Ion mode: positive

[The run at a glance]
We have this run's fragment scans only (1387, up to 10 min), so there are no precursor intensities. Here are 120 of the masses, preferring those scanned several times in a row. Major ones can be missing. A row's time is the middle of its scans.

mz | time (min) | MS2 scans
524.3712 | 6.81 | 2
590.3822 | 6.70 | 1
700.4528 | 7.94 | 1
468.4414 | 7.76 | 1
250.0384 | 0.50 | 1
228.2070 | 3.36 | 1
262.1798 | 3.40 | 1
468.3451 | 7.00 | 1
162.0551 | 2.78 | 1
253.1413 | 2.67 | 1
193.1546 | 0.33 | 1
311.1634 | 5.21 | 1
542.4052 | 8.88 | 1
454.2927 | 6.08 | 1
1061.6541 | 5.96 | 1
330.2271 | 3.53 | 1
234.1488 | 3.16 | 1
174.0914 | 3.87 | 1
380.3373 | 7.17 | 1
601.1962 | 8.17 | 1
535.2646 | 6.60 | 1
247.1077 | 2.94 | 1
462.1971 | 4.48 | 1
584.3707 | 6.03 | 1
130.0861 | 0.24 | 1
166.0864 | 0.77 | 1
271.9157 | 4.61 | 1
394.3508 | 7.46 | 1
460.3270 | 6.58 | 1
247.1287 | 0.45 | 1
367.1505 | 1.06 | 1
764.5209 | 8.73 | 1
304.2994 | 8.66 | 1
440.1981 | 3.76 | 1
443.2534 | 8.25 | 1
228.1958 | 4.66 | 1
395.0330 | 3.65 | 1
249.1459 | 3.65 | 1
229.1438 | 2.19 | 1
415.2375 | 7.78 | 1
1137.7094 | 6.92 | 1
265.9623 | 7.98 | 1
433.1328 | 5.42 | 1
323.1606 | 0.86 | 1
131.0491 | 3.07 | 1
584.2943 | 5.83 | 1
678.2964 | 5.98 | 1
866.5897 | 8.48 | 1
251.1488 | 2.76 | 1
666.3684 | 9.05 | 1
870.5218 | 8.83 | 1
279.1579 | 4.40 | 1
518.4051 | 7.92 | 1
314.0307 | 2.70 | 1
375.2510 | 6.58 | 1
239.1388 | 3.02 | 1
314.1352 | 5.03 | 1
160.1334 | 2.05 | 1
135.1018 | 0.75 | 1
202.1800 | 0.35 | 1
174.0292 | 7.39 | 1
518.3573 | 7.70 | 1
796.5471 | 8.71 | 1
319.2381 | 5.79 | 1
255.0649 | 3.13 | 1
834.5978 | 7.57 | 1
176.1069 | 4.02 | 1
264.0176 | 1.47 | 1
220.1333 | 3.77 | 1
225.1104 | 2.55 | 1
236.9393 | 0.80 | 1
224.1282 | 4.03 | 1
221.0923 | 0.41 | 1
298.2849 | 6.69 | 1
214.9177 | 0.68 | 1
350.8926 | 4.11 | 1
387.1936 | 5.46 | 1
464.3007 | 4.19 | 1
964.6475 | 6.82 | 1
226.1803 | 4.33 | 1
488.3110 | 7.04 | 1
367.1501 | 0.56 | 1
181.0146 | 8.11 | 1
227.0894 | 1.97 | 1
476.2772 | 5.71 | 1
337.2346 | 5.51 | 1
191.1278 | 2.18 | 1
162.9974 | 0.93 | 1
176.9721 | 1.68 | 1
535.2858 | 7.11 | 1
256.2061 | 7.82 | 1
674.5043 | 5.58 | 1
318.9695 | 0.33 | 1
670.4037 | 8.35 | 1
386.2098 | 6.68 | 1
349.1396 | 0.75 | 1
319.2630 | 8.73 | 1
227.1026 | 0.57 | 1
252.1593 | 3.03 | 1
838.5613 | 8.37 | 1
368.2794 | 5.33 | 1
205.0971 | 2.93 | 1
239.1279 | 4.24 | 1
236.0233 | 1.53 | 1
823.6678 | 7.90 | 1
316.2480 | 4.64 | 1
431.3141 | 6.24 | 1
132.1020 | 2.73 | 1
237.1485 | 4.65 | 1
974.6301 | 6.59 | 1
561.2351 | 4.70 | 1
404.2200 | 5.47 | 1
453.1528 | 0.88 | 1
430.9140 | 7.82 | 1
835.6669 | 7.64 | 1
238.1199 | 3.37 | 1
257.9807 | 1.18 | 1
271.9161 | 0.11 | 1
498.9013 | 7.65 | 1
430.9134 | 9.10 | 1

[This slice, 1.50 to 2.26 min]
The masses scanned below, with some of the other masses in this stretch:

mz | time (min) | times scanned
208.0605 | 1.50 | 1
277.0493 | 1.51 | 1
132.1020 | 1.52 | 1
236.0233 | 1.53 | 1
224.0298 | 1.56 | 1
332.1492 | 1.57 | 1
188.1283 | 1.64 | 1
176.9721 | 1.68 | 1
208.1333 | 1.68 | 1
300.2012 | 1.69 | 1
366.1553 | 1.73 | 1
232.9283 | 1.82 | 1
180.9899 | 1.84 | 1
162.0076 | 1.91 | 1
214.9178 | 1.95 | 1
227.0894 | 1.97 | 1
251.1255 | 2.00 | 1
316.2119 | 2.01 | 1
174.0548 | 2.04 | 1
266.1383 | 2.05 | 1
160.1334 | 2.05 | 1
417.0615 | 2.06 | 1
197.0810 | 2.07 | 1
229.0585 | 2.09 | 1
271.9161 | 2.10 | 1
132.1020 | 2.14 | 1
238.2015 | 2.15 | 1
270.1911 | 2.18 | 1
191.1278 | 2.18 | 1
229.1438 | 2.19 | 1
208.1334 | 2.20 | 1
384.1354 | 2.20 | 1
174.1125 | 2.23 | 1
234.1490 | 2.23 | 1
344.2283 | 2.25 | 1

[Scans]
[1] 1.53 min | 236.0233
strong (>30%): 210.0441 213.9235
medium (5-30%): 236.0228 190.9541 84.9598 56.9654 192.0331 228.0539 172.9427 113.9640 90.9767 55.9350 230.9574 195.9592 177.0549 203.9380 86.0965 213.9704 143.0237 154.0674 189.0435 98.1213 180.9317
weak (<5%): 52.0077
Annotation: Reads as inorganic or metal-containing ion. Confidence 0.80.

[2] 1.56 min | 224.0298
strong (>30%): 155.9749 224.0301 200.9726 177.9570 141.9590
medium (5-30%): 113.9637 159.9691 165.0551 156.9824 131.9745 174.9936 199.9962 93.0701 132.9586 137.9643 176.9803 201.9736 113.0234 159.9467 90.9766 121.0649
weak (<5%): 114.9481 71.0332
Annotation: Reads as inorganic or metal-containing ion. Confidence 0.80.

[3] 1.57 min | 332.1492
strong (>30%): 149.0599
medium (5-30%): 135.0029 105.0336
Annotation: [M+NH4]+ of C18H18O5; probably Diethylene glycol dibenzoate, O=C(OCCOCCOC(=O)c1ccccc1)c1ccccc1 or a near isomer. Confidence 0.88. Class: Benzene and substituted derivatives.
Candidates for C18H18O5 [M+NH4]+, with the chance of each:
Diethylene glycol dibenzoate, O=C(OCCOCCOC(=O)c1ccccc1)c1ccccc1: 0.48
other: 0.52
Annotated peaks:
105.0336: C7H5O+
149.0599: C9H9O2+ (loss of C9H13NO3)

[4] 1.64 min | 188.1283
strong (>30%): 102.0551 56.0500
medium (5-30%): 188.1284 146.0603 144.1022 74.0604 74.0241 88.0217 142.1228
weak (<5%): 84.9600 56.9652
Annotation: Ion formula C9H18NO3+; adduct and structure open. Confidence 0.99. Class: Carboxylic acids and derivatives.
Annotated peaks:
56.0500: C3H6N+ (loss of C6H12O3)
74.0241: C2H4NO2+ (loss of C7H14O)
74.0604: C3H8NO+ (loss of C6H10O2)
102.0551: C4H8NO2+ (loss of C5H10O)
142.1228: C8H16NO+ (loss of CH2O2)
144.1022: C7H14NO2+ (loss of C2H4O)
188.1284: C9H18NO3+ precursor

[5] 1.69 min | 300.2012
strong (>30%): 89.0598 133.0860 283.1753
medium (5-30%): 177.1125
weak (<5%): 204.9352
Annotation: C12H26O7, seen as [M+NH4]+; assigned to Hexaethylene glycol, OCCOCCOCCOCCOCCOCCO. Confidence 0.93. Class: Organooxygen compounds.
Candidates for C12H26O7 [M+NH4]+, with the chance of each:
Hexaethylene glycol, OCCOCCOCCOCCOCCOCCO: 0.93
other: 0.07
Annotated peaks:
89.0598: C4H9O2+ (piece *CCOCCO)
133.0860: C6H13O3+ (piece *CCOCCOCCO)
283.1753: C12H27O7+ (loss of NH3)

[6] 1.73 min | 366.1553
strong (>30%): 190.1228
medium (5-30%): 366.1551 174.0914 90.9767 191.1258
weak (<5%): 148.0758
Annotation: Ion C18H24NO7+, likely [M+H]+ of C18H23NO7; structure open. Confidence 0.93.
Annotated peaks:
148.0758: C9H10NO+
174.0914: C11H12NO+ (loss of C7H12O6)
190.1228: C12H16NO+ (loss of C6H8O6)
366.1551: C18H24NO7+ precursor

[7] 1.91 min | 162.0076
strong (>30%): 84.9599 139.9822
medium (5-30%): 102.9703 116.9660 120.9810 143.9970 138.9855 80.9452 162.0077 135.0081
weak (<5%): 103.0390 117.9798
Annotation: Reads as inorganic or metal-containing ion. Confidence 0.80.

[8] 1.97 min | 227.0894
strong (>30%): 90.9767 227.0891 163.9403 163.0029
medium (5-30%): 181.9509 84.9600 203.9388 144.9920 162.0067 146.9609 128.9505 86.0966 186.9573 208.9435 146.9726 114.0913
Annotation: No confident match or formula.

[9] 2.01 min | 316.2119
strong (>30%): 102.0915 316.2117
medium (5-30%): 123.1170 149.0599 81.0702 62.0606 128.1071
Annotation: Ion C16H30NO5+, likely [M+H]+ of C16H29NO5; structure open. Confidence 0.89. Class: Fatty Acyls.
Candidates for C16H29NO5 [M+H]+, with the chance of each:
COC(=O)CCC(=O)OCCN1C(C)(C)CC(O)CC1(C)C: 0.21
COC(=O)CCC(=O)OC1CC(C)(C)N(CCO)C(C)(C)C1 (in silico): 0.06
other: 0.73
Annotated peaks:
62.0606: C2H8NO+
81.0702: C6H9+
102.0915: C5H12NO+
123.1170: C9H15+ (loss of C7H15NO5)
128.1071: C7H14NO+ (loss of C9H16O4)
149.0599: C9H9O2+
316.2117: C16H30NO5+ precursor

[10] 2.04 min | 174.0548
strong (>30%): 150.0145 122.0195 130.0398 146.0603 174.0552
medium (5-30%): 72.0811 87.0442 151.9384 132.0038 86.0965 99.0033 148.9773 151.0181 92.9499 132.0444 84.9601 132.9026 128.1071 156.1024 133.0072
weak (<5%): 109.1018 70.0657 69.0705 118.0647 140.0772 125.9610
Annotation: Ion formula C10H8NO2+; adduct and structure open. A better scan would help confirm this. Some main peaks are unassigned, so the spectrum may be mixed.

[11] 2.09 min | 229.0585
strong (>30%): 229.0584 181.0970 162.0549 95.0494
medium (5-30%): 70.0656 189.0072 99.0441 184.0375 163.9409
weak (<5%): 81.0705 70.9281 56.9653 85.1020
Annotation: Low-mass fragments fit 99.0441 C5H7O2+, 95.0494 C6H7O+, 70.0656 C4H8N+. Commonly read as 70.0656 (proline immonium), though other structures fit.

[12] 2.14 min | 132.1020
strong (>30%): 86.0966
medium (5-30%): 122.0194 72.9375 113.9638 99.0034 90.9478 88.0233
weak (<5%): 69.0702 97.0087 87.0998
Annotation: Ion C6H14NO2+, likely [M+H]+ of C6H13NO2; structure open. Confidence 0.97. Class: Carboxylic acids and derivatives.
Candidates for C6H13NO2 [M+H]+, with the chance of each:
Leucine, CC(C)CC(N)C(=O)O: 0.28
Isoleucine, CCC(C)C(N)C(=O)O: 0.12
Norleucine, CCCCC(N)C(=O)O: 0.05
other: 0.55
Annotated peaks:
69.0702: C5H9+ (loss of CH5NO2)
86.0966: C5H12N+ (loss of CH2O2)

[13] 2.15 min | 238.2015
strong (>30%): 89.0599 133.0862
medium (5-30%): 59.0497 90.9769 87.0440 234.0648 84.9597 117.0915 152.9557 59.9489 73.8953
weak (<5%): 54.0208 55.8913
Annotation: Best ion formula, uncertain: C11H28NO4+. This spectrum alone may not be enough to confirm it. Confidence 0.69.
Annotated peaks:
59.0497: C3H7O+
87.0440: C4H7O2+
89.0599: C4H9O2+
117.0915: C6H13O2+

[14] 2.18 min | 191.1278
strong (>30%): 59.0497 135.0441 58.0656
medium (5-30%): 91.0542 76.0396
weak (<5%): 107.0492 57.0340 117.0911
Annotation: Best ion formula, uncertain: C9H19O4+. Some main peaks are unassigned, so the spectrum may be mixed.

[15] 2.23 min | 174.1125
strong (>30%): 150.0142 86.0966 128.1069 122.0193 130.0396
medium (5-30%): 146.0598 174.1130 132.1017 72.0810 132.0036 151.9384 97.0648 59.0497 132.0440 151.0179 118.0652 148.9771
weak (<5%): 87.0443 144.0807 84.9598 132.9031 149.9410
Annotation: Ion C8H16NO3+, likely [M+H]+ of C8H15NO3; structure open.

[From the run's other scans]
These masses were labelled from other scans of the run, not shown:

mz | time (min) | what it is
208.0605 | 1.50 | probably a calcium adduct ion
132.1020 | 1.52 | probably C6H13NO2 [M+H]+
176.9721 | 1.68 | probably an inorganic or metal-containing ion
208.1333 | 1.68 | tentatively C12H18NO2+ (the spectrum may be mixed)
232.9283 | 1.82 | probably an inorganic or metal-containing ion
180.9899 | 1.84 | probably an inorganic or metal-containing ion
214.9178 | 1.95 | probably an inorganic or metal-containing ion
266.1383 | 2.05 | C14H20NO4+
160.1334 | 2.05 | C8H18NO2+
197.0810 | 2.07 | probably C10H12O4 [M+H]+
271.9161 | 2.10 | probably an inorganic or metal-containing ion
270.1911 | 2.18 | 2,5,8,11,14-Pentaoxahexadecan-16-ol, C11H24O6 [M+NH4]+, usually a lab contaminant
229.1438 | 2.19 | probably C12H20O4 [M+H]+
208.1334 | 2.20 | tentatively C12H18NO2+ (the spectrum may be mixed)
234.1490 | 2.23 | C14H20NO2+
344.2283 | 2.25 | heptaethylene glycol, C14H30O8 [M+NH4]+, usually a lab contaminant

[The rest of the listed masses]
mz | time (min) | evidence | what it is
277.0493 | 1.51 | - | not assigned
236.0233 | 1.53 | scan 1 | probably an inorganic or metal-containing ion
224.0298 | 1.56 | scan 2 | probably an inorganic or metal-containing ion
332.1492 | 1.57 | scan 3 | likely Diethylene glycol dibenzoate or an isomer, C18H18O5 [M+NH4]+, usually a lab contaminant
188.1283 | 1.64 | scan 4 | C9H18NO3+
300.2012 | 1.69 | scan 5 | Hexaethylene glycol, C12H26O7 [M+NH4]+, usually a lab contaminant
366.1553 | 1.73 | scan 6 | probably C18H23NO7 [M+H]+
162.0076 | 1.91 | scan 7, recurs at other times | probably an inorganic or metal-containing ion (perhaps background, or a peak's tail)
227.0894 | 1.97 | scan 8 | not assigned
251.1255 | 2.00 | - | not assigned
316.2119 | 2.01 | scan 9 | probably C16H29NO5 [M+H]+
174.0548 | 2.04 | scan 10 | probably C10H8NO2+ (the spectrum may be mixed)
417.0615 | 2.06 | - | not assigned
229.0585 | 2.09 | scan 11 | not assigned
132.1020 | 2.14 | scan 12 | probably C6H13NO2 [M+H]+
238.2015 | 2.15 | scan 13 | tentatively C11H28NO4+
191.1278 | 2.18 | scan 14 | tentatively C9H19O4+ (the spectrum may be mixed)
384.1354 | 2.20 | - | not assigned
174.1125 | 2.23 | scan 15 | probably C8H15NO3 [M+H]+